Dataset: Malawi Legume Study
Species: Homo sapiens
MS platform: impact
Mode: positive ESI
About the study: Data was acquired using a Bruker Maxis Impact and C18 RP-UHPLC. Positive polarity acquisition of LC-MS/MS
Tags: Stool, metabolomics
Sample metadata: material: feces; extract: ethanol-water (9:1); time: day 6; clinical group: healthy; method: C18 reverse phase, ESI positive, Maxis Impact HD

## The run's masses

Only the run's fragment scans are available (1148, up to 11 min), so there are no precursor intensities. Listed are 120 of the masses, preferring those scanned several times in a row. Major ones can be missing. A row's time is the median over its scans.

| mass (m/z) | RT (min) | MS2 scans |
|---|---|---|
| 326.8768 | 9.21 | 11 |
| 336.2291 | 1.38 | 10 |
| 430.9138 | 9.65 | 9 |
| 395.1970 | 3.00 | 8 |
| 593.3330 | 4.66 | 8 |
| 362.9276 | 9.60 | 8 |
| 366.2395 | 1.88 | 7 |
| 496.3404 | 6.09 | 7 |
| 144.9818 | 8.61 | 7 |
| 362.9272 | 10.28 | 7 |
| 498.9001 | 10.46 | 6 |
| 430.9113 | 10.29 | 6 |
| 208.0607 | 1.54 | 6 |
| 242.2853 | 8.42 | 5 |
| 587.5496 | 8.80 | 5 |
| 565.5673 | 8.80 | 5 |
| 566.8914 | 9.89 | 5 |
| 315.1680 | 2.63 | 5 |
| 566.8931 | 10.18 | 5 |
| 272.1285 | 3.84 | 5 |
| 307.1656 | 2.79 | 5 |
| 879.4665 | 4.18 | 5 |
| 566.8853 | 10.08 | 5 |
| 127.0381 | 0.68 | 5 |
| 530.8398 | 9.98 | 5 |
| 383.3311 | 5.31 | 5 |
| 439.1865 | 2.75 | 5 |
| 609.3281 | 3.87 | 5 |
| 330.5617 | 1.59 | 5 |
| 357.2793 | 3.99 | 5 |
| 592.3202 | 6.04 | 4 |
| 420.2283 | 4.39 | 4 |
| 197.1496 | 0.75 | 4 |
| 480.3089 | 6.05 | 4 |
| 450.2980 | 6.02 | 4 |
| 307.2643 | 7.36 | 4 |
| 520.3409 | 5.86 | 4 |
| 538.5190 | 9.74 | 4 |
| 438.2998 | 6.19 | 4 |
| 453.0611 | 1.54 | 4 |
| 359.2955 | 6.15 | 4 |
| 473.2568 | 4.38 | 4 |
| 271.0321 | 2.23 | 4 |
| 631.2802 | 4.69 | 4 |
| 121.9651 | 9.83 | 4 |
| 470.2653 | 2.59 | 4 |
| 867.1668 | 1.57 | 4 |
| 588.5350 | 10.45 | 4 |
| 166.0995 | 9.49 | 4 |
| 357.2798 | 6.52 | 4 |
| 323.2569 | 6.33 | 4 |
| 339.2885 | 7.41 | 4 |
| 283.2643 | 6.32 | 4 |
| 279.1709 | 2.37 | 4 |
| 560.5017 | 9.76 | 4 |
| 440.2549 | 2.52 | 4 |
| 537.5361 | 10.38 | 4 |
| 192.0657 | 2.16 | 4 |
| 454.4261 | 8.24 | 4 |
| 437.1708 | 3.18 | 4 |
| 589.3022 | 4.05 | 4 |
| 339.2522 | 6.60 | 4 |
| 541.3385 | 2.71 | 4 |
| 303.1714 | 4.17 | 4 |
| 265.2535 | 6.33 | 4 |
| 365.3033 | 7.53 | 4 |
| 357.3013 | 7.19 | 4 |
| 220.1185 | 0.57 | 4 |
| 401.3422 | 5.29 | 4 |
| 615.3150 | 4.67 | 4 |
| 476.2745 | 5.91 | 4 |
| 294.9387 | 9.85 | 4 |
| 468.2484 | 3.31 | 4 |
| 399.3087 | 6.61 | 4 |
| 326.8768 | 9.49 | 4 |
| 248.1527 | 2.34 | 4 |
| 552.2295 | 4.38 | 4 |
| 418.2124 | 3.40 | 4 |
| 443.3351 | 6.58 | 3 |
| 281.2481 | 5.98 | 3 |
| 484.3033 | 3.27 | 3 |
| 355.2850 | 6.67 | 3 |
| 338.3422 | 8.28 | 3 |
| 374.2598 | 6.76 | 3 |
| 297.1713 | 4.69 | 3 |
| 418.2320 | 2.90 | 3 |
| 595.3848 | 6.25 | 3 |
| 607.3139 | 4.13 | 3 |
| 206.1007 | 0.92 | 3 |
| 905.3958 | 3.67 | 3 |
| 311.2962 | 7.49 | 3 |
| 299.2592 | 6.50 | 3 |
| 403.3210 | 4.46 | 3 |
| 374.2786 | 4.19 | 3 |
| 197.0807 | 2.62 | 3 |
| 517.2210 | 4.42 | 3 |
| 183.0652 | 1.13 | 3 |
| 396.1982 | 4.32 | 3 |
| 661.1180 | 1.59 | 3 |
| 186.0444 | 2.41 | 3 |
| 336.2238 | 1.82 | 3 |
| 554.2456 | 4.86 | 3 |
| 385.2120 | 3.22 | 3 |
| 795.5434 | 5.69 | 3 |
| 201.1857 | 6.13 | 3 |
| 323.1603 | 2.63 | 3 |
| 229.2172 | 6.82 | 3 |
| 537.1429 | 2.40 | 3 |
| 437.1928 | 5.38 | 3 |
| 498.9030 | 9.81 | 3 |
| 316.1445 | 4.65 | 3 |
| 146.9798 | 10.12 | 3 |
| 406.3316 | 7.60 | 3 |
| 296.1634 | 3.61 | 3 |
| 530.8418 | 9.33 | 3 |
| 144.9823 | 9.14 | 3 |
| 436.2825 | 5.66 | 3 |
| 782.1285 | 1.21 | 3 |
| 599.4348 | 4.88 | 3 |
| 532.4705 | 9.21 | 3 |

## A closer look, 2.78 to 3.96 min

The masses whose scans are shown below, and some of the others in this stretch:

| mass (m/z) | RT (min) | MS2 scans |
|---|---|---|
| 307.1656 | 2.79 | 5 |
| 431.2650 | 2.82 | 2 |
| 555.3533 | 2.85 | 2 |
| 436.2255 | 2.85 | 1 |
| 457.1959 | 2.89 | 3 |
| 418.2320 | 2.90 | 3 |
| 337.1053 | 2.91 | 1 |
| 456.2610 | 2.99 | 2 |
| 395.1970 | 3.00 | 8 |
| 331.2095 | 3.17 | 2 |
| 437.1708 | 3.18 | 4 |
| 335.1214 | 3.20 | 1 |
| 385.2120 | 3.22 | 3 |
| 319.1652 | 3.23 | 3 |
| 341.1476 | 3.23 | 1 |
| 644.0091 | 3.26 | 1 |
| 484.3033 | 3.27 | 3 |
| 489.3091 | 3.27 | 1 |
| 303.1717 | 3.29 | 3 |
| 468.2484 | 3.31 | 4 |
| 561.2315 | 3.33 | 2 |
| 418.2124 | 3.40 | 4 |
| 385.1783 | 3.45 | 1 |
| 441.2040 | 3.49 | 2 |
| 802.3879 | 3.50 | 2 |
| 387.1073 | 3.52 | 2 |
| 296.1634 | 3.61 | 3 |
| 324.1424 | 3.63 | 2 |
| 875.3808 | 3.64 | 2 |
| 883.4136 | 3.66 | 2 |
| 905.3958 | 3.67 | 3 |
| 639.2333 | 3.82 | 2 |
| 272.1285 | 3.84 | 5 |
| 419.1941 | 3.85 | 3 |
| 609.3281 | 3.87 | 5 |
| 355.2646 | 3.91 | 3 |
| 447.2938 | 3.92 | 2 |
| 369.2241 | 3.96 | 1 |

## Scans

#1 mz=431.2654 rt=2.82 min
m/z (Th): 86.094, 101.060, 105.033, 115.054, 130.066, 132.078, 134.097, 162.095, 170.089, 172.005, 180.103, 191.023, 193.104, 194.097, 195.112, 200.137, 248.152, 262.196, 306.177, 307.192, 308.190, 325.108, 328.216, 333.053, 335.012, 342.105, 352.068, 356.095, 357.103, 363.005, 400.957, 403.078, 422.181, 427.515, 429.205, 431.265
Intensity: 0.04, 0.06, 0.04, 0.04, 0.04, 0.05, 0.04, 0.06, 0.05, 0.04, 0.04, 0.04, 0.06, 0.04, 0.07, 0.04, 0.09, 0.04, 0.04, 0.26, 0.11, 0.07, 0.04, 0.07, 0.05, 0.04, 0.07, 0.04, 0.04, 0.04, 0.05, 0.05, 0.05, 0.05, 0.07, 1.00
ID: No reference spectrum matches. No confident formula. Low-mass fragments fit 134.097 C9H12N+, 130.066 C9H8N+, 115.054 C9H7+. Commonly read as 130.066 (indole methylene), though other structures fit.

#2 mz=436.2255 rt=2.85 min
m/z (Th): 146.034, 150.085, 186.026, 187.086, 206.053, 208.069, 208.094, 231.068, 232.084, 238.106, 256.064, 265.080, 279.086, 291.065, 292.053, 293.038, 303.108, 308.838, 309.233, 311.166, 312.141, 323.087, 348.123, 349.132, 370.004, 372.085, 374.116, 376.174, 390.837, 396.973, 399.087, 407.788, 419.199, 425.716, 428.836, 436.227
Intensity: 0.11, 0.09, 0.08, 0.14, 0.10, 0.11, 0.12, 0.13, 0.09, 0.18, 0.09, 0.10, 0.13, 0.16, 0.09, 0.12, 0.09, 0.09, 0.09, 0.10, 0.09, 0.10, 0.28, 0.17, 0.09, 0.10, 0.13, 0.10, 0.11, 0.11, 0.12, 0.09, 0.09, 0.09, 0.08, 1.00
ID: Tentative composition C25H30N3O4+. A better scan would help confirm this.

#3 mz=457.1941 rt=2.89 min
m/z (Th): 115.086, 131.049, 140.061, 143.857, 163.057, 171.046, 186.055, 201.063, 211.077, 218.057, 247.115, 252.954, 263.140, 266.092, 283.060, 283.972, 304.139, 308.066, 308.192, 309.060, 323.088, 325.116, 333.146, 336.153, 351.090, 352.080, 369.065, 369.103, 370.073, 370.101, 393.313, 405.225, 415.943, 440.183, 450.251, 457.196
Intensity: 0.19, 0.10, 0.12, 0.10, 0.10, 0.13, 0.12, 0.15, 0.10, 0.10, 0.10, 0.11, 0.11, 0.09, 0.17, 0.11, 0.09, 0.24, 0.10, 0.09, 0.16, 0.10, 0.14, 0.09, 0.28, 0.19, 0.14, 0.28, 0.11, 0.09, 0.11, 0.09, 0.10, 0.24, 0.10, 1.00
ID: Tentative composition C24H29N2O7+. A better scan would help confirm this.

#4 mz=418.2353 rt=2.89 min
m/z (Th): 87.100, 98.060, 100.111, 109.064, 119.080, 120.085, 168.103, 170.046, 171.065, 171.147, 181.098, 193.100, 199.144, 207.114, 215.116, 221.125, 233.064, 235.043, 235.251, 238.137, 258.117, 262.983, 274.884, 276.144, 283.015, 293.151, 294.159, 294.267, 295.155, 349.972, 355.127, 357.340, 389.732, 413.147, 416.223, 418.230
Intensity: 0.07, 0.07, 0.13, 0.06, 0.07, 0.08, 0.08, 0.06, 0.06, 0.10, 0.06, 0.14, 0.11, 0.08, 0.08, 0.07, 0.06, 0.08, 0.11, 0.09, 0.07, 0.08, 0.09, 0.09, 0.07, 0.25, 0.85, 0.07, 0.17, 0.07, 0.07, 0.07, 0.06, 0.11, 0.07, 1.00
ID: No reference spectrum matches. Formula candidates: C20H37NO6P+ 0.21.

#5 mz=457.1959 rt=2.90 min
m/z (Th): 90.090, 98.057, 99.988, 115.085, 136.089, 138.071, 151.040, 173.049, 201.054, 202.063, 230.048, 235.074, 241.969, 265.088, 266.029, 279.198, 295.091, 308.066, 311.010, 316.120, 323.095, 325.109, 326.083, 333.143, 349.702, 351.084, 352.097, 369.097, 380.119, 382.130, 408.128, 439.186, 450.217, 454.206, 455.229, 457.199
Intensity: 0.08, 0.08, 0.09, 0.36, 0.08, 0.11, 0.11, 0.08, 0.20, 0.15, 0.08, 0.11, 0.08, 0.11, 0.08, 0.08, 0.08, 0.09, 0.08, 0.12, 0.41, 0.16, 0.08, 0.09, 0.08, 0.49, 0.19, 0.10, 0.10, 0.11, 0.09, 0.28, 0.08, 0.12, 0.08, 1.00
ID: Tentative composition C24H29N2O7+.
Peaks:
- m/z 90.090 C4H12NO+
- m/z 151.040 C8H7O3+
- m/z 201.054 C12H9O3+
- m/z 235.074 C16H11O2+
- m/z 265.088 C17H13O3+ loss of C7H16N2O4
- m/z 266.029 C11H8NO7+ loss of C13H21N
- m/z 295.091 C13H15N2O6+ loss of C11H14O
- m/z 316.120 C17H18NO5+ loss of C7H11NO2
- m/z 325.109 C19H17O5+ loss of C5H12N2O2
- m/z 326.083 C21H12NO3+
- m/z 333.143 C17H21N2O5+ loss of C7H8O2
- m/z 369.097 C20H17O7+ loss of C4H12N2
- m/z 382.130 C21H20NO6+ loss of C3H9NO
- m/z 439.186 C24H27N2O6+ loss of H2O
- m/z 457.199 precursor

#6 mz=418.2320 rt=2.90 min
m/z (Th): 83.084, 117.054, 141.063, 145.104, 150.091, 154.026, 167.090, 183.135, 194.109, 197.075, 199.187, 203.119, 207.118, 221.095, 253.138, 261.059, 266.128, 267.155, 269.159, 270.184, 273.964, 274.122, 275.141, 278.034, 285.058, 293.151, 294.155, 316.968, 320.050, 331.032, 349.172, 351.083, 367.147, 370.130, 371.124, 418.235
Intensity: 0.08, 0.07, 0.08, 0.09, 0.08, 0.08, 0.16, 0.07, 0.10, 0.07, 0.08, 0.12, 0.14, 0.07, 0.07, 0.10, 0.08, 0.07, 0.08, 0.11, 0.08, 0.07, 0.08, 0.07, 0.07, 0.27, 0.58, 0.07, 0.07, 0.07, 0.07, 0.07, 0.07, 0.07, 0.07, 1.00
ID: Tentative composition C23H28N7O+. A better scan would help confirm this.

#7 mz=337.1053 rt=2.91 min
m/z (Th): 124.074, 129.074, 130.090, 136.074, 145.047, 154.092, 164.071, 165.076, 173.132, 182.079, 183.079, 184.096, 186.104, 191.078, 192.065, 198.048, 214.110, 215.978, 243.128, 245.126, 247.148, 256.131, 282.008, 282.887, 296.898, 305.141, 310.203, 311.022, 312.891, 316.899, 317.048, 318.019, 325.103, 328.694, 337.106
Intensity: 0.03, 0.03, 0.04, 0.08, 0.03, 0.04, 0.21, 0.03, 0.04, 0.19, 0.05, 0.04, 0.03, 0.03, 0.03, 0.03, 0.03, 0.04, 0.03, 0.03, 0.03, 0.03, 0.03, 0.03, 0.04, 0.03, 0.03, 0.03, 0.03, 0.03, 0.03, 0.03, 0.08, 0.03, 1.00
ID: Tentative composition C18H18NaO5+. This ion alone may not settle the call.

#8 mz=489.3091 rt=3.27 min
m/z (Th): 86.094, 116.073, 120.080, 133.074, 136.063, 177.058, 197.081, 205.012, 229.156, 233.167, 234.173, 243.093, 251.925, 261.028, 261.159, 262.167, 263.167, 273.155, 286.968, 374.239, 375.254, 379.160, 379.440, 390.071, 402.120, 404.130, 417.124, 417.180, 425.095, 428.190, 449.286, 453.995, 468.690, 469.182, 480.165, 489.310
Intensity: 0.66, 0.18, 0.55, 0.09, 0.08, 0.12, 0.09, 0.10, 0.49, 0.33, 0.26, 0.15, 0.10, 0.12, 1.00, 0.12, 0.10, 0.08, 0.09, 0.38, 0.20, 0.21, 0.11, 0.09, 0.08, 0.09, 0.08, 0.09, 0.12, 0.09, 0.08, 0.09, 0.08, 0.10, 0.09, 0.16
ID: Tentative composition C26H41N4O5+.
Peaks:
- m/z 120.080 C8H10N+
- m/z 229.156 C11H21N2O3+
- m/z 243.093 C17H11N2+
- m/z 261.159 C15H21N2O2+
- m/z 273.155 C11H21N4O4+
- m/z 489.310 precursor

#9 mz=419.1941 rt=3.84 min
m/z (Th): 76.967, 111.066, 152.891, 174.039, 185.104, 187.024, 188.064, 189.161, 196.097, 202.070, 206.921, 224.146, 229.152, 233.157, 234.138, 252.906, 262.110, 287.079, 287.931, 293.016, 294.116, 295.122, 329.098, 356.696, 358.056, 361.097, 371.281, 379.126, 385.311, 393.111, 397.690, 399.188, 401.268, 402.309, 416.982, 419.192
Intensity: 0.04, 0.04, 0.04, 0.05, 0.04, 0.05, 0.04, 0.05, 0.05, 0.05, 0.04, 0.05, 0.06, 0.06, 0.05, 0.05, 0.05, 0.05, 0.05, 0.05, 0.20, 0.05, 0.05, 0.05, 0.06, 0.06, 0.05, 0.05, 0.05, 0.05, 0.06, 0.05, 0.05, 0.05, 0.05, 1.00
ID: Ion formula C23H28N2NaO4+; adduct and structure open. This ion alone may not settle the call.

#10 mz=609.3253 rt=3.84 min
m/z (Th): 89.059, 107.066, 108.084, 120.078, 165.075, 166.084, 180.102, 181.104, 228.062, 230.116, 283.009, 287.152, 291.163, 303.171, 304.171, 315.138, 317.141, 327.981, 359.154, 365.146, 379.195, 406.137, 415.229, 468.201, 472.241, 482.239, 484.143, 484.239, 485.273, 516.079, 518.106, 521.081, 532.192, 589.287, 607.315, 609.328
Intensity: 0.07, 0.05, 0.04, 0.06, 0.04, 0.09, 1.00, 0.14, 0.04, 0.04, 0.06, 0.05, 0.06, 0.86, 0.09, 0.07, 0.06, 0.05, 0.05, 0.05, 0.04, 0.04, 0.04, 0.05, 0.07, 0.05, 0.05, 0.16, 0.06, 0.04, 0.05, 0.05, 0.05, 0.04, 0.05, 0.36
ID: Ion C33H45N4O7+, likely [M+H]+ of C33H44N4O7; structure open. A better scan would help confirm this.
Peaks:
- m/z 165.075 C6H13O5+
- m/z 180.102 C10H14NO2+
- m/z 228.062 C8H10N3O5+
- m/z 303.171 C17H23N2O3+
- m/z 304.171 C21H22NO+
- m/z 315.138 C22H19O2+
- m/z 359.154 C14H23N4O7+
- m/z 365.146 C16H21N4O6+
- m/z 379.195 C18H27N4O5+
- m/z 406.137 C22H20N3O5+
- m/z 468.201 C26H30NO7+ loss of C7H15N3
- m/z 472.241 C25H34N3O6+ loss of C8H11NO
- m/z 485.273 C26H37N4O5+ loss of C7H8O2
- m/z 609.328 precursor
Candidates for C33H44N4O7 [M+H]+, with the chance of each:
- 0.22 CCC1=C(C)C(Cc2[nH]c(Cc3[nH]c(CC4NC(=O)C(C)=C4CCO)c(C)c3CCC(=O)O)c(CCC(=O)O)c2C)NC1=O
- 0.03 CC=C1C(=O)NC(Cc2[nH]c(Cc3[nH]c(=CC4NC(=O)C(C)C4CC)c(=CO)c3CCC(=O)O)c(CCC(=O)O)c2C)C1C
- 0.03 CCC1C(=O)NC(Cc2[nH]c(Cc3[nH]c(C=C4NC(=O)C(C)C4CC)c(C)c3CCC(=O)O)c(CCC(=O)O)c2C)C1=CO
- 0.72 something else

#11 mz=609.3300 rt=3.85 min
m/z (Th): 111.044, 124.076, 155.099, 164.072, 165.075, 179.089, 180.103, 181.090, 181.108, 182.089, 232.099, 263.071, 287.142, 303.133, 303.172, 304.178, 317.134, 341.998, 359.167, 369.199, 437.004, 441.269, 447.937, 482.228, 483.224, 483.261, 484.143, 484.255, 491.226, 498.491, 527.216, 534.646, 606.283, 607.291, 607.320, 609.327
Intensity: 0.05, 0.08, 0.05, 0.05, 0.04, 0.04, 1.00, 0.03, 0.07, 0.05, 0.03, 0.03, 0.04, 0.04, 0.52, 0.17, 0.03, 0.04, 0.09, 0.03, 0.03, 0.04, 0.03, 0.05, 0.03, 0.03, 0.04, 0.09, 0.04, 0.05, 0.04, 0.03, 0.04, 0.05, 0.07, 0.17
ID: Tentative composition C33H45N4O7+. A better scan would help confirm this.
Peaks:
- m/z 111.044 C6H7O2+
- m/z 124.076 C7H10NO+
- m/z 180.103 C10H14NO2+
- m/z 287.142 C21H19O+
- m/z 303.172 C17H23N2O3+
- m/z 359.167 C24H23O3+
- m/z 482.228 C26H32N3O6+ loss of C7H13NO
- m/z 491.226 C27H31N4O5+ loss of C6H14O2

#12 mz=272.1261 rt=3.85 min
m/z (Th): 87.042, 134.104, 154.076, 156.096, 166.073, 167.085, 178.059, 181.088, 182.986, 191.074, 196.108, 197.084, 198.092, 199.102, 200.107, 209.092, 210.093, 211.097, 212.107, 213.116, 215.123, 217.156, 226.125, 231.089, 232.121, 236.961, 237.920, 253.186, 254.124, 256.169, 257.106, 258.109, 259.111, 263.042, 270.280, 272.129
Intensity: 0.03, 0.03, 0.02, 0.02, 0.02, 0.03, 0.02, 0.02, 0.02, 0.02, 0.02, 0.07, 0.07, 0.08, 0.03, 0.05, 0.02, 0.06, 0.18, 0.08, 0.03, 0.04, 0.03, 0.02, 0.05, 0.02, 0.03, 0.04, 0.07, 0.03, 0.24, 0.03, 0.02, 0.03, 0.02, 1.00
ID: Ion C16H18NO3+, likely [M+H]+ of C16H17NO3; structure open. A better scan would help confirm this.
Peaks:
- m/z 167.085 C13H11+ loss of C3H7NO3
- m/z 198.092 C13H12NO+ loss of C3H6O2
- m/z 212.107 C14H14NO+ loss of C2H4O2
- m/z 272.129 precursor

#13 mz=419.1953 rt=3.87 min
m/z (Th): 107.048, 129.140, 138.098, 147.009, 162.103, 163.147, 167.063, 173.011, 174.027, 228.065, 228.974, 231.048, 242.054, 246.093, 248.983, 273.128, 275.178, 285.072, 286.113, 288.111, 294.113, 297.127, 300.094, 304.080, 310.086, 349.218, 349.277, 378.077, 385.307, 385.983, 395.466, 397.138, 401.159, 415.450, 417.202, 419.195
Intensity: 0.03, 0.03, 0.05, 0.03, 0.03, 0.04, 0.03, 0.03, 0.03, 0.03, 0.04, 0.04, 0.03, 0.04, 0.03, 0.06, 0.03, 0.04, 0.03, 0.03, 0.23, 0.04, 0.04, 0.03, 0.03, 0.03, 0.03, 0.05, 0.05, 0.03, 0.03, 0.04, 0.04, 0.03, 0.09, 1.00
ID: Ion formula C23H28N2NaO4+; adduct and structure open. This ion alone may not settle the call.

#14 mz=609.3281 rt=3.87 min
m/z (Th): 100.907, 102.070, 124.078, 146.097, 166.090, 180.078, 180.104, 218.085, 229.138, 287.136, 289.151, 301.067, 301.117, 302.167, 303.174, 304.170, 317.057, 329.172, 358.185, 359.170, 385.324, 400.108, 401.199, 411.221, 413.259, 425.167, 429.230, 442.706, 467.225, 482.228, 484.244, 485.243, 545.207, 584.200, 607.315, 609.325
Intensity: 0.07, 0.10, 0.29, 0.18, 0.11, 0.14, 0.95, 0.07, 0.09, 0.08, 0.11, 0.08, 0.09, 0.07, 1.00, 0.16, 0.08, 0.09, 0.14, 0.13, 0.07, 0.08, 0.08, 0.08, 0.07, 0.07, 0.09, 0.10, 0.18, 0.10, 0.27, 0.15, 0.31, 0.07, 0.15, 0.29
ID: Tentative composition C33H45N4O7+.
Peaks:
- m/z 146.097 C10H12N+
- m/z 287.136 C11H19N4O5+
- m/z 289.151 C11H21N4O5+
- m/z 301.117 C16H17N2O4+
- m/z 303.174 C22H23O+
- m/z 304.170 C21H22NO+
- m/z 329.172 C15H25N2O6+
- m/z 358.185 C17H28NO7+
- m/z 359.170 C18H23N4O4+
- m/z 385.324 C25H41N2O+
- m/z 401.199 C24H25N4O2+
- m/z 411.221 C19H31N4O6+ loss of C14H14O
- m/z 413.259 C28H33N2O+ loss of C5H12N2O6
- m/z 467.225 C31H31O4+
- m/z 482.228 C26H32N3O6+ loss of C7H13NO
- m/z 484.244 C26H34N3O6+ loss of C7H11NO
- m/z 609.325 precursor

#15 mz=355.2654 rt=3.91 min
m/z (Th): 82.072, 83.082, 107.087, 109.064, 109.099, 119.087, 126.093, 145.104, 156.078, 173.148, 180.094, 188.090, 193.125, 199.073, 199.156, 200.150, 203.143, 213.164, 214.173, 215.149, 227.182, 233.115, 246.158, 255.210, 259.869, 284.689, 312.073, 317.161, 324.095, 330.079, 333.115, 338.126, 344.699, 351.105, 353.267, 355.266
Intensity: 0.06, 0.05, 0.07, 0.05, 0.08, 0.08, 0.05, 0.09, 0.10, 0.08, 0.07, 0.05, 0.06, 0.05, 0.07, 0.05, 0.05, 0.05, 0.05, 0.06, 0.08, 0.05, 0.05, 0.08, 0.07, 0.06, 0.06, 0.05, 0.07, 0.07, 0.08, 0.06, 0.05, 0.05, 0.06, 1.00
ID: Tentative composition C24H35O2+. A better scan would help confirm this.

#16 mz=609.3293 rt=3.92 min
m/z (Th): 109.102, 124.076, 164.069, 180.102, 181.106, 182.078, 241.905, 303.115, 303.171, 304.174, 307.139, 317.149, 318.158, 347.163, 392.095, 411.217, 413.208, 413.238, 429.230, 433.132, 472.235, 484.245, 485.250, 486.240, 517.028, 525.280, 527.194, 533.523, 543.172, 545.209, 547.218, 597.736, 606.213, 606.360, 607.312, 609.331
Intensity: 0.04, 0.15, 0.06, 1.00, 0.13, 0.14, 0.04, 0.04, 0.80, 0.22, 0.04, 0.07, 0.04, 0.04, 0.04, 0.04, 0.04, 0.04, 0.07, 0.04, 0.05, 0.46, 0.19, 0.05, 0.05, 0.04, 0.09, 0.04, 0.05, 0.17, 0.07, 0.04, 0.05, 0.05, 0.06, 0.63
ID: Tentative composition C33H45N4O7+. A better scan would help confirm this.
Peaks:
- m/z 124.076 C7H10NO+
- m/z 180.102 C10H14NO2+
- m/z 303.171 C17H23N2O3+
- m/z 317.149 C17H21N2O4+
- m/z 413.238 C19H33N4O6+ loss of C14H12O
- m/z 472.235 C26H34NO7+ loss of C7H11N3
- m/z 609.331 precursor

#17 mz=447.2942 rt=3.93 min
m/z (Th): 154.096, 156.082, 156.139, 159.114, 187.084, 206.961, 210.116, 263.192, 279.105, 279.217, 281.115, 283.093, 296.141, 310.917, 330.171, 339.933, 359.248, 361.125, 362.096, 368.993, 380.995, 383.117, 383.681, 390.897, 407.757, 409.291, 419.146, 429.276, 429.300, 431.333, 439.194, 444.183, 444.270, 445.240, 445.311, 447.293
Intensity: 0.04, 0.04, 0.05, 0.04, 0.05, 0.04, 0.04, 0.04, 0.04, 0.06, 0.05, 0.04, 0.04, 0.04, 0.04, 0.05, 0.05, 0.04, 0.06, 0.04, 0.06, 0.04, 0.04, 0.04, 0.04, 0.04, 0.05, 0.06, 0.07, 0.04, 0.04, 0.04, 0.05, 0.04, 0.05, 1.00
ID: Tentative composition C21H44NaO8+. This ion alone may not settle the call.

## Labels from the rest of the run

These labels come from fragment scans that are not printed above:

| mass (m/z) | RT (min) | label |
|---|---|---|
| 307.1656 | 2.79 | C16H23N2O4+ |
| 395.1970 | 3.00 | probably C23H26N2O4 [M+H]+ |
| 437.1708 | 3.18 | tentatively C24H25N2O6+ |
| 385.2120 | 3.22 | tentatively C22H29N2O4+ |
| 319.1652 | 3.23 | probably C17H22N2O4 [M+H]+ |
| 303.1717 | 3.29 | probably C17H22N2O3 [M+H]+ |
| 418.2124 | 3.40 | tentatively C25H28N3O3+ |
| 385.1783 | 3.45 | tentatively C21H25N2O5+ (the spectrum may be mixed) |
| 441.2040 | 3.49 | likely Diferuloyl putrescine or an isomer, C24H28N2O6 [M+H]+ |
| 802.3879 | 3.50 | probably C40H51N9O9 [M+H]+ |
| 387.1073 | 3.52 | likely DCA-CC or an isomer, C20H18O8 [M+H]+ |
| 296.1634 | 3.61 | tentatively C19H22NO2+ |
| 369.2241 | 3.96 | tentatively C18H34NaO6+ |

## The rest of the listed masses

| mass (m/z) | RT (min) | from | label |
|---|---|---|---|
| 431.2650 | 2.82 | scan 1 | no label |
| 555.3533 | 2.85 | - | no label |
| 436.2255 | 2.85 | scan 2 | tentatively C25H30N3O4+ |
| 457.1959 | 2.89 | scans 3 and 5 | tentatively C24H29N2O7+ |
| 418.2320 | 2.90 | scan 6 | tentatively C23H28N7O+ |
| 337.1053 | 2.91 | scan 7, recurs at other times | tentatively C18H18NaO5+ (perhaps background, or a peak's tail) |
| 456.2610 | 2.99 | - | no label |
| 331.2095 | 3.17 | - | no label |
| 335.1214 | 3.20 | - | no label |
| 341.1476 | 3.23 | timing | probably [M+Na]+ of the molecule that gives 319.1652 (C17H22N2O4) |
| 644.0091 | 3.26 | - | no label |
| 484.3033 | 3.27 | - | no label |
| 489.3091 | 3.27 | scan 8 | tentatively C26H41N4O5+ |
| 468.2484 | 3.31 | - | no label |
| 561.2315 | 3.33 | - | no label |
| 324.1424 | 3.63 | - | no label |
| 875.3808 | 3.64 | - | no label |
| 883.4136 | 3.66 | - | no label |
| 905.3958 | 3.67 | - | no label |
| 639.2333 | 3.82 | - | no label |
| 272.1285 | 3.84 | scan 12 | probably C16H17NO3 [M+H]+ |
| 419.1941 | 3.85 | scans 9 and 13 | probably C23H28N2NaO4+ |
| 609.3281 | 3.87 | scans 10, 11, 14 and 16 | probably C33H44N4O7 [M+H]+ |
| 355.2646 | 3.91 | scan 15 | tentatively C24H35O2+ |
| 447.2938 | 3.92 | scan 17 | tentatively C21H44NaO8+ |

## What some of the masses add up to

- At 3.23 min, 2 masses probably come from one molecule, C17H22N2O4: 319.1652 [M+H]+ and 341.1476 [M+Na]+.